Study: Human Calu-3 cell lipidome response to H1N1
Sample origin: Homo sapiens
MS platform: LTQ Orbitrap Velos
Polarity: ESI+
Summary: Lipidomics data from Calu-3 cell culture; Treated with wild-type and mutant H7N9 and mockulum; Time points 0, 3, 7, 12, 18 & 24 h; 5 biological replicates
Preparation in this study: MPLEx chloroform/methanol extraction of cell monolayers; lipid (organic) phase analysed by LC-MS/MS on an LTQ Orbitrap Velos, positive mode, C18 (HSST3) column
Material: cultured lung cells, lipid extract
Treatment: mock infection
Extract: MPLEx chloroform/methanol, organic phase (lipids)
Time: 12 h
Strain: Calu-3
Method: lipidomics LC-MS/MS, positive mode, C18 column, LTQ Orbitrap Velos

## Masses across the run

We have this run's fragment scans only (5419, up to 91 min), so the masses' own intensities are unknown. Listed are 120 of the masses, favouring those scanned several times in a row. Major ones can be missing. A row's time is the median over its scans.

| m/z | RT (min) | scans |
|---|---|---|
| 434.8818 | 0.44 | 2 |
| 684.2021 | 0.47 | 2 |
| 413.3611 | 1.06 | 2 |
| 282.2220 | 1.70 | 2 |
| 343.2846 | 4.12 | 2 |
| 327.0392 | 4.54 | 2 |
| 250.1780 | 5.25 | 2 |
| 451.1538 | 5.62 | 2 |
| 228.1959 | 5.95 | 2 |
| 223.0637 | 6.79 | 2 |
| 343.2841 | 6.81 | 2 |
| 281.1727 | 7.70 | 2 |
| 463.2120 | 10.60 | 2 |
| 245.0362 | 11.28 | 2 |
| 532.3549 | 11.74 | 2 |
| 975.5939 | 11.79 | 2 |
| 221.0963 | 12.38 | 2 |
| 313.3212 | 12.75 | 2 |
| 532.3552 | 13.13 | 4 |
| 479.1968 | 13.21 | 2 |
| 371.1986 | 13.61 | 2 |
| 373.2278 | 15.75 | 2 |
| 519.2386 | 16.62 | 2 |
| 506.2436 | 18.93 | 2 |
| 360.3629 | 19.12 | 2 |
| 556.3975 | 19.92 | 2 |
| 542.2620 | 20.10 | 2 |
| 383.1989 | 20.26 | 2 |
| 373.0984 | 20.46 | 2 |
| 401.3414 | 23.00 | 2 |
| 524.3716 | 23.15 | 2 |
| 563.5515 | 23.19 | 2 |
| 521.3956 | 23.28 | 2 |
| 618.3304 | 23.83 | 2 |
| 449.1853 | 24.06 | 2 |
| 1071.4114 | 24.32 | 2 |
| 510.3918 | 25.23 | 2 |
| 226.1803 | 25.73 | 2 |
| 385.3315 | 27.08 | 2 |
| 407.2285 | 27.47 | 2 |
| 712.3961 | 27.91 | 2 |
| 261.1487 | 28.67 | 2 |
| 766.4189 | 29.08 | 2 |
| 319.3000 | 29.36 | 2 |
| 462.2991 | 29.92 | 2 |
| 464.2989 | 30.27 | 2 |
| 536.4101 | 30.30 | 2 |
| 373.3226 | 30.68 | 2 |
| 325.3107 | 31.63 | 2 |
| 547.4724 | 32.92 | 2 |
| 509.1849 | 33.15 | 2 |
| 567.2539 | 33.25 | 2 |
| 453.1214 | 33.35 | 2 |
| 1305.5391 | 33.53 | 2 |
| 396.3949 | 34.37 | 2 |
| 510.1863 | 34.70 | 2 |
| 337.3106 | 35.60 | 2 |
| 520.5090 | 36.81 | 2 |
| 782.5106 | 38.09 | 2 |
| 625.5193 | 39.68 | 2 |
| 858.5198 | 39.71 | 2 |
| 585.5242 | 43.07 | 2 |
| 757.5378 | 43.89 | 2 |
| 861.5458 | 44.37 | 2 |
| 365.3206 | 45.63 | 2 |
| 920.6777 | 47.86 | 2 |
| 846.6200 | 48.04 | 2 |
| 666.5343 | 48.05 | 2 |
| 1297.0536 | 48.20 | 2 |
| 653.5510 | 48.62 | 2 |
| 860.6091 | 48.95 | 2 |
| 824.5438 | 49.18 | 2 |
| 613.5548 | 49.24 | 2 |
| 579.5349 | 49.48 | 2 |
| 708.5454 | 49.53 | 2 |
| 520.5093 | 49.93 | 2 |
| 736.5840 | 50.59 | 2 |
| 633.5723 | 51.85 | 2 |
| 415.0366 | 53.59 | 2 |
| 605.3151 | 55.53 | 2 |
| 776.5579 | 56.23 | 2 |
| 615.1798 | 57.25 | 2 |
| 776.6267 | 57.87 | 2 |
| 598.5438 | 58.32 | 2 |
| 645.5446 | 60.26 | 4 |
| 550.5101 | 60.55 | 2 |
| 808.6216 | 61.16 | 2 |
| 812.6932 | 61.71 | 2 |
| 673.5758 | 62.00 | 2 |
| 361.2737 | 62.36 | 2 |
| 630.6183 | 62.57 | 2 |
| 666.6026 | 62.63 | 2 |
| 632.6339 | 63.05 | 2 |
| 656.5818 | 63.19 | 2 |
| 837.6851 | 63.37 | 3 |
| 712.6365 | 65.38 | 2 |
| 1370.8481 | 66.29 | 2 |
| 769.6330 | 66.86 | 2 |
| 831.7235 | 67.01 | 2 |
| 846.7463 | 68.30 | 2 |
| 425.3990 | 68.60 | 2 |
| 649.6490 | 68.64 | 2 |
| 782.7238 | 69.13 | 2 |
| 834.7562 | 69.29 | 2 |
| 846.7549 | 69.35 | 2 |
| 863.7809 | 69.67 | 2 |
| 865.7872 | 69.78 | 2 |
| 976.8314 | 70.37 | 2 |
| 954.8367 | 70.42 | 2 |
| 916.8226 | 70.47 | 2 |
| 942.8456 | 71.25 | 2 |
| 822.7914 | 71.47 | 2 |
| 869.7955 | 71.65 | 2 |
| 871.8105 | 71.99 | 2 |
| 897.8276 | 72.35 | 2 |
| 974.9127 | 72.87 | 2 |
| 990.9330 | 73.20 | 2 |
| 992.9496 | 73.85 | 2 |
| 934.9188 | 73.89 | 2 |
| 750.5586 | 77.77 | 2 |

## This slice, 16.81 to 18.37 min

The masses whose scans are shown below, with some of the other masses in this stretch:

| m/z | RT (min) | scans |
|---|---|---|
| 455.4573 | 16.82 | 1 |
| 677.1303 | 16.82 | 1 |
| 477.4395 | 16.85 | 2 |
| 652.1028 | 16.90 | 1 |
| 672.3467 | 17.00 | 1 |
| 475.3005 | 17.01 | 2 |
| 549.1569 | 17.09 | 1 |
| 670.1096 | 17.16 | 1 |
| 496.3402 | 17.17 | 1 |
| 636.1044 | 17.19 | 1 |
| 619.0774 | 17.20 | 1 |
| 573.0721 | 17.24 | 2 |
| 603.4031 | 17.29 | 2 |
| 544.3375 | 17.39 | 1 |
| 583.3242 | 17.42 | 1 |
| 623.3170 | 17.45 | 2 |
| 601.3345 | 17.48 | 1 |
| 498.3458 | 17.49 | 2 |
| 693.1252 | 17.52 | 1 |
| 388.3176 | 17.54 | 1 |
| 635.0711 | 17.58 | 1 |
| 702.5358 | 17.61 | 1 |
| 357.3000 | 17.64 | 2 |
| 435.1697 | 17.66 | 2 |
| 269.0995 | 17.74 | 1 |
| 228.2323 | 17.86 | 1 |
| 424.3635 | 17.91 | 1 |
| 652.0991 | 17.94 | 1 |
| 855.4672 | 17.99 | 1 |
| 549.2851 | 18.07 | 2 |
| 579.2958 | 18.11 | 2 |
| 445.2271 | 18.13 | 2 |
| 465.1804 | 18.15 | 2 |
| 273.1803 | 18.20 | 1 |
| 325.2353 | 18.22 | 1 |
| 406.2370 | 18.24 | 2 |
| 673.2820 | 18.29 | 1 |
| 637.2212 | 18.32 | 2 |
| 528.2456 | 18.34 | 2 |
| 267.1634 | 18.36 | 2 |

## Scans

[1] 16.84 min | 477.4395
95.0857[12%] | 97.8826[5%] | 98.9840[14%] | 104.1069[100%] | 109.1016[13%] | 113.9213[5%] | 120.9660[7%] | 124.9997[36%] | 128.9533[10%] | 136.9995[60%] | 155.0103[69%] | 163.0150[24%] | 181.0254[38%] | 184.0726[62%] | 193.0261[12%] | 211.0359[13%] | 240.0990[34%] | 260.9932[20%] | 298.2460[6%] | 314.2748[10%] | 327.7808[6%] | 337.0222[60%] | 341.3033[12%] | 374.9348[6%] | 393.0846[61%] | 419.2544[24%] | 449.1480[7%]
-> By mass alone: 109.1016 C8H13+, 104.1069 C5H14NO+, 95.0857 C7H11+. Commonly read as 104.1069 (choline), though other structures fit. No confident formula. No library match.

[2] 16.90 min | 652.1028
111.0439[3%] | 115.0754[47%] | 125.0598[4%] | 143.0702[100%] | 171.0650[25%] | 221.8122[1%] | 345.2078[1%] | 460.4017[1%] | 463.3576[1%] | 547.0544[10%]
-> Level 4: C20H30NO21S+.
Peak assignments: 115.0754: C6H11O2+; 125.0598: C7H9O2+; 143.0702: C7H11O3+; 171.0650: C8H11O4+; 547.0544: C20H19O18+

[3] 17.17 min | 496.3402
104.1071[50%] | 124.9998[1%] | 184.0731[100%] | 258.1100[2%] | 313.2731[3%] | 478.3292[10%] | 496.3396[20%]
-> Lipid: LPC 16:0 (C24H50NO7P, [M+H]+).
Peak assignments: 104.1071: C5H14NO+; 184.0731: C5H15NO4P+; 478.3292: C24H49NO6P+; 496.3396: C24H51NO7P+ precursor

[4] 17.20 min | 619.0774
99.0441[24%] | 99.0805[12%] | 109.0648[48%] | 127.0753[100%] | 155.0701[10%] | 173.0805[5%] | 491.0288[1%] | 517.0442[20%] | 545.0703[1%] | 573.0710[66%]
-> Ion C23H23O20+; neutral C23H22O20, RDBE 13; structure open.
Peak assignments: 99.0441: C5H7O2+; 99.0805: C6H11O+; 109.0648: C7H9O+; 127.0753: C7H11O2+; 155.0701: C8H11O3+; 173.0805: C8H13O4+; 517.0442: C19H17O17+; 573.0710: C22H21O18+

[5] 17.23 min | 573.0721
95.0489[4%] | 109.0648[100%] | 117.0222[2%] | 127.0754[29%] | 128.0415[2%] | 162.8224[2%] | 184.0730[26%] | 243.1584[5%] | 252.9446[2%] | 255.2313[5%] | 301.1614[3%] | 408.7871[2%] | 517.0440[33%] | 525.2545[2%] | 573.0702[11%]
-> By mass alone: 127.0754 C7H11O2+, 109.0648 C7H9O+. No confident formula. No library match.

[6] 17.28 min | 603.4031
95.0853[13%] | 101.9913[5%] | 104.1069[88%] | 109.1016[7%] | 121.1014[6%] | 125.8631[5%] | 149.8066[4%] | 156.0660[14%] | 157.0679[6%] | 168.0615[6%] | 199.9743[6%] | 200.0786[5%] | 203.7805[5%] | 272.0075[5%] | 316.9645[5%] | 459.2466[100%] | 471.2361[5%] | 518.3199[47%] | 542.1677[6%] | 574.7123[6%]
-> By mass alone: 156.0660 C7H10NO3+, 121.1014 C9H13+, 109.1016 C8H13+, 104.1069 C5H14NO+, 95.0853 C7H11+. Commonly read as 104.1069 (choline), though other structures fit. No confident formula. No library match.

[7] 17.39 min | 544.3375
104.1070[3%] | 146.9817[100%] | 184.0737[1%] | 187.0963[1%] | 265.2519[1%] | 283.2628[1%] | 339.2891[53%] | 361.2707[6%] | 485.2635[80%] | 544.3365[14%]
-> C26H52NNaO7P+; most likely C26H52NO7P as [M+Na]+. No structure assigned.
Peak assignments: 146.9817: C2H5NaO4P+; 339.2891: C21H39O3+; 361.2707: C21H38NaO3+; 485.2635: C23H43NaO7P+; 544.3365: C26H52NNaO7P+ precursor

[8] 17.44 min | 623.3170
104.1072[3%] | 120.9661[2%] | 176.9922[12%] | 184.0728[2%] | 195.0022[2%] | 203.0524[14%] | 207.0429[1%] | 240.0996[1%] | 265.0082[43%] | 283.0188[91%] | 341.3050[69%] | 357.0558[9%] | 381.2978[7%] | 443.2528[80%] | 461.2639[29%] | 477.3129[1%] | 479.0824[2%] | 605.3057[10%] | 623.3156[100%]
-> Tentatively the lipid LPI 18:0 (C27H53O12P, [M+Na]+).
Peak assignments: 176.9922: C3H7NaO5P+; 203.0524: C6H12NaO6+; 265.0082: C6H11NaO8P+; 283.0188: C6H13NaO9P+; 341.3050: C21H41O3+; 357.0558: C9H19NaO11P+; 381.2978: C21H42NaO4+; 443.2528: C21H41NaO6P+; 461.2639: C21H43NaO7P+; 605.3057: C27H51NaO11P+; 623.3156: C27H53NaO12P+ precursor

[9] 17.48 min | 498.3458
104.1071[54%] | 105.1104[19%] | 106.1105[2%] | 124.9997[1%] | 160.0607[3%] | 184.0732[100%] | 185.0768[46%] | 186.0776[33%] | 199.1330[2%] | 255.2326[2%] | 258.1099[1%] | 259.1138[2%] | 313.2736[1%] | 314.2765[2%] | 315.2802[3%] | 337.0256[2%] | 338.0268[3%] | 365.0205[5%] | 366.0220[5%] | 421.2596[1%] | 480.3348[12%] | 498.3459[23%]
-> Losses from the precursor: H2O to 480.3348. By mass alone: 104.1071 C5H14NO+. Commonly read as 104.1071 (choline), though other structures fit. No confident formula. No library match.

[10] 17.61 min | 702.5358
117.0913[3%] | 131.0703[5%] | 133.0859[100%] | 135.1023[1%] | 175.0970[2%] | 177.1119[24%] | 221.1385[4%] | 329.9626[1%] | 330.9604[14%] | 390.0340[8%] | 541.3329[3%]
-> C35H76NO12+; most likely C35H72O12 as [M+NH4]+. No structure assigned. Class: Organooxygen compounds.
Possible structures for C35H72O12 [M+NH4]+ (probability): 0.15 CCCCCCCCCCCCCOCCOCCOCCOCCOCCOCCOCCOCCOCCOCCOCCO; 0.11 CC(C)CCCCCCCCCCOCCOCCOCCOCCOCCOCCOCCOCCOCCOCCOCCO; 0.74 something else
Peak assignments: 131.0703: C6H11O3+; 133.0859: C6H13O3+; 177.1119: C8H17O4+

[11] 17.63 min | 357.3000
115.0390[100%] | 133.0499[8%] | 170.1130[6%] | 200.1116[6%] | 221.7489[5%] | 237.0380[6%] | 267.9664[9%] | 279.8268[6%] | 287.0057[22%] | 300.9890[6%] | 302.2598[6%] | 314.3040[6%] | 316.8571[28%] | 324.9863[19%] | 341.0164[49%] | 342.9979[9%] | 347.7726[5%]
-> C21H41O4+; most likely C21H40O4 as [M+H]+. No structure assigned.

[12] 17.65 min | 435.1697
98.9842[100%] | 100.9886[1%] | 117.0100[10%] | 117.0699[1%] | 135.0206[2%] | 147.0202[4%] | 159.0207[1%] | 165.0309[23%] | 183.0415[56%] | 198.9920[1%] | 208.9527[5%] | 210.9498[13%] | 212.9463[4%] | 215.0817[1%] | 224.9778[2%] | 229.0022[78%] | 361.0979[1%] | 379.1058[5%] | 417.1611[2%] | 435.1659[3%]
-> C19H33O7P2+; most likely C19H32O7P2 as [M+H]+. No structure assigned.
Possible structures for C19H32O7P2 [M+H]+ (probability): 0.18 CC(C)(C)c1ccc(OP2OCC(CO)(COP(O)O)CO2)c(C(C)(C)C)c1 (in silico); 0.82 something else
Peak assignments: 98.9842: H4O4P+; 147.0202: C5H8O3P+; 165.0309: C5H10O4P+; 229.0022: C5H11O6P2+; 379.1058: C15H25O7P2+; 435.1659: C19H33O7P2+ precursor

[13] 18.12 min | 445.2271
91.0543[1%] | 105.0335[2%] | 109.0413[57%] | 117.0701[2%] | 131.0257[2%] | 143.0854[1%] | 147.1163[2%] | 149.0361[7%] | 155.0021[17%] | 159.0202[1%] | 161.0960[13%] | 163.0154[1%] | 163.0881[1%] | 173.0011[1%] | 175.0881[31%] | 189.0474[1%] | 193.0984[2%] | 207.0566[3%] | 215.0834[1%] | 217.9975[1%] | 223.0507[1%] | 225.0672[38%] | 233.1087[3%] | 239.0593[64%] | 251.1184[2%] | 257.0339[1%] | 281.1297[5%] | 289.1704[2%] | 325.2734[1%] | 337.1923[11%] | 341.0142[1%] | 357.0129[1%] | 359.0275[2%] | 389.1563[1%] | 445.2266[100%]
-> Tentative formulas, best first: C22H39O5P2+, score 0.13. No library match.

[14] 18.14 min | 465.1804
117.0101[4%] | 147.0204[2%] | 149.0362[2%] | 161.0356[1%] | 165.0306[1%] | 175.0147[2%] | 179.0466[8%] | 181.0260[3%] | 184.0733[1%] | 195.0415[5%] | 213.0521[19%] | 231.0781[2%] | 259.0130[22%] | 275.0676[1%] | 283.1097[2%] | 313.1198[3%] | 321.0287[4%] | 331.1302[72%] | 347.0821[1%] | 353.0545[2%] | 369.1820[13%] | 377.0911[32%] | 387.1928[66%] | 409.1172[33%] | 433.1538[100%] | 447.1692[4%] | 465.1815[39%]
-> Losses from the precursor: CH4O to 433.1538, C4H8 to 409.1172. Tentative formulas, best first: C20H35O8P2+, score 0.60. Top candidate: [M+H]+ of C20H34O8P2. Under C20H35O8P2+: assigned product ions: 447.1692 C20H33O7P2+, 433.1538 C19H31O7P2+, 409.1172 C16H27O8P2+, 377.0911 C15H23O7P2+, 369.1820 C19H30O5P+, 259.0130 C6H13O7P2+, 195.0415 C6H12O5P+, 179.0466 C6H12O4P+. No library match.

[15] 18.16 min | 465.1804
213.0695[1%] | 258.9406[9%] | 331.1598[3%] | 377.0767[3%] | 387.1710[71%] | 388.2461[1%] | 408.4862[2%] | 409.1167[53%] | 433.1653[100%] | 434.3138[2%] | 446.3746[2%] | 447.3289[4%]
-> Losses from the precursor: C4H8 to 409.1167. Tentative formulas, best first: C29H25N2O4+, score 0.44. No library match.

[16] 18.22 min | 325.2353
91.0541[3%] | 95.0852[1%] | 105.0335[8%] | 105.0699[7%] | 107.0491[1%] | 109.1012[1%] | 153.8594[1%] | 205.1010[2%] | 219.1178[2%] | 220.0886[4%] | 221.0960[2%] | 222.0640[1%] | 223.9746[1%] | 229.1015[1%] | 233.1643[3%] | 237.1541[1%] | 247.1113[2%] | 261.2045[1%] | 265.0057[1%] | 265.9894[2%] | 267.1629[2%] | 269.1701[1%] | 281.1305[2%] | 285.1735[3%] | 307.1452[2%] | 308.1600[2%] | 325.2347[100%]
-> By mass alone: 109.1012 C8H13+, 107.0491 C7H7O+, 105.0699 C8H9+, 95.0852 C7H11+, 91.0541 C7H7+. Commonly read as 91.0541 (benzyl or tropylium), though other structures fit. No confident formula. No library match.

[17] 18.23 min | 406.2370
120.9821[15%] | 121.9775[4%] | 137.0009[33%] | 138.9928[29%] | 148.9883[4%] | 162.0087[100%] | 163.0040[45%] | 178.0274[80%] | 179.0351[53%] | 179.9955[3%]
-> Tentative formulas, best first: C18H36N3O5S+, score 0.17. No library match.

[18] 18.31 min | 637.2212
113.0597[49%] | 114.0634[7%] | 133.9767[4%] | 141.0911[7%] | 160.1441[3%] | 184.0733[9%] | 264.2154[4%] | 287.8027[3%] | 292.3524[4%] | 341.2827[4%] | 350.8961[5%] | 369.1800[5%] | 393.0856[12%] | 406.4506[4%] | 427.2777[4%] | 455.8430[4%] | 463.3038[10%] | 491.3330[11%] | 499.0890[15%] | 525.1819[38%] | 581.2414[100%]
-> By mass alone: 141.0911 C8H13O2+, 113.0597 C6H9O2+. No confident formula. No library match.

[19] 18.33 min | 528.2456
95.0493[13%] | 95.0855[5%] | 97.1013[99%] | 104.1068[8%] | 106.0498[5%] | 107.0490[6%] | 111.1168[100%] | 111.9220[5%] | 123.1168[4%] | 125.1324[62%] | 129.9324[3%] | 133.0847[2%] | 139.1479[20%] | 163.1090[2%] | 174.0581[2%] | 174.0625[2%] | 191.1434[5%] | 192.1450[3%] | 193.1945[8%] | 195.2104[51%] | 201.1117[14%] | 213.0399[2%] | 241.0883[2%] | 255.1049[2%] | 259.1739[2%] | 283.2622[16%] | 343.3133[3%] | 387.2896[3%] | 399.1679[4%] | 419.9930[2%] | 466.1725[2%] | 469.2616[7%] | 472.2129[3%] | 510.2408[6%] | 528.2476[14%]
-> By mass alone: 139.1479 C10H19+, 125.1324 C9H17+, 111.1168 C8H15+, 106.0498 C3H8NO3+, 104.1068 C5H14NO+, 97.1013 C7H13+, 95.0855 C7H11+, 95.0493 C6H7O+. Tentative formulas, best first: C25H38NO11+, score 0.41. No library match.

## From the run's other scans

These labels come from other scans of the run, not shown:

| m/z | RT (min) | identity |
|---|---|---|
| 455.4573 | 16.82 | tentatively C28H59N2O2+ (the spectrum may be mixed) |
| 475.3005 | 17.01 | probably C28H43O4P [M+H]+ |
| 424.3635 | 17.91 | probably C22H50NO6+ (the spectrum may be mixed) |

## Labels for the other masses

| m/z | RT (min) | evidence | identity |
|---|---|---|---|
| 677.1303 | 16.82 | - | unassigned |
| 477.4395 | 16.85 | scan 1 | unassigned |
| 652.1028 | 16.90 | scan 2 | C20H30NO21S+ |
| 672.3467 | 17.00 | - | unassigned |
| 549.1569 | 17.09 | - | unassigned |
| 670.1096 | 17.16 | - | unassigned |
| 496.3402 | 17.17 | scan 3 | LPC 16:0, C24H50NO7P [M+H]+ |
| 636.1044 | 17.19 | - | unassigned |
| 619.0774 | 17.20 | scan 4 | C23H23O20+ |
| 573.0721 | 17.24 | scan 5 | unassigned |
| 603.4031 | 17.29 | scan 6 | unassigned |
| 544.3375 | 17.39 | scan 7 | probably C26H52NO7P [M+Na]+ |
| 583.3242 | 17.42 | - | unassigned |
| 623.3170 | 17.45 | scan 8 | tentatively LPI 18:0, C27H53O12P [M+Na]+ |
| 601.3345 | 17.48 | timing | probably [M+H]+ of the molecule that gives 623.3170 (tentatively LPI 18:0) |
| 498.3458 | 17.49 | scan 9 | unassigned |
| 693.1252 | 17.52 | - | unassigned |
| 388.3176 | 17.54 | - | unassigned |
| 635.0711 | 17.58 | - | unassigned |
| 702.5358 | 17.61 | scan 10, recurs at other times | probably C35H72O12 [M+NH4]+ (perhaps background, or a peak's tail) |
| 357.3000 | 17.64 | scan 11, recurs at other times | probably C21H40O4 [M+H]+ (perhaps background, or a peak's tail) |
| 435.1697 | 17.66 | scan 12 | probably C19H32O7P2 [M+H]+ |
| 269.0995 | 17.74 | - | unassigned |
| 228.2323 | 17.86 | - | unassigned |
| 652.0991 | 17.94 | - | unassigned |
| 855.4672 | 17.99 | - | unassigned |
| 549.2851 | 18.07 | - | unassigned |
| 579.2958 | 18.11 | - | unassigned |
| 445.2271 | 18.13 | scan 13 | unassigned |
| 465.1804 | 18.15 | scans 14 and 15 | unassigned |
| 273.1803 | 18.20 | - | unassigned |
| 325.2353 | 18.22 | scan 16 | unassigned |
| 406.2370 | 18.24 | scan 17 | unassigned |
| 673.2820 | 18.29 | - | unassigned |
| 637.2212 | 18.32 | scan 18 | unassigned |
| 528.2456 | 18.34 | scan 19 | unassigned |
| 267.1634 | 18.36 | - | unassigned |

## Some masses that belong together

- At 17.45 min, 2 masses probably come from one molecule, tentatively LPI 18:0 (C27H53O12P): 623.3170 [M+Na]+ and 601.3345 [M+H]+.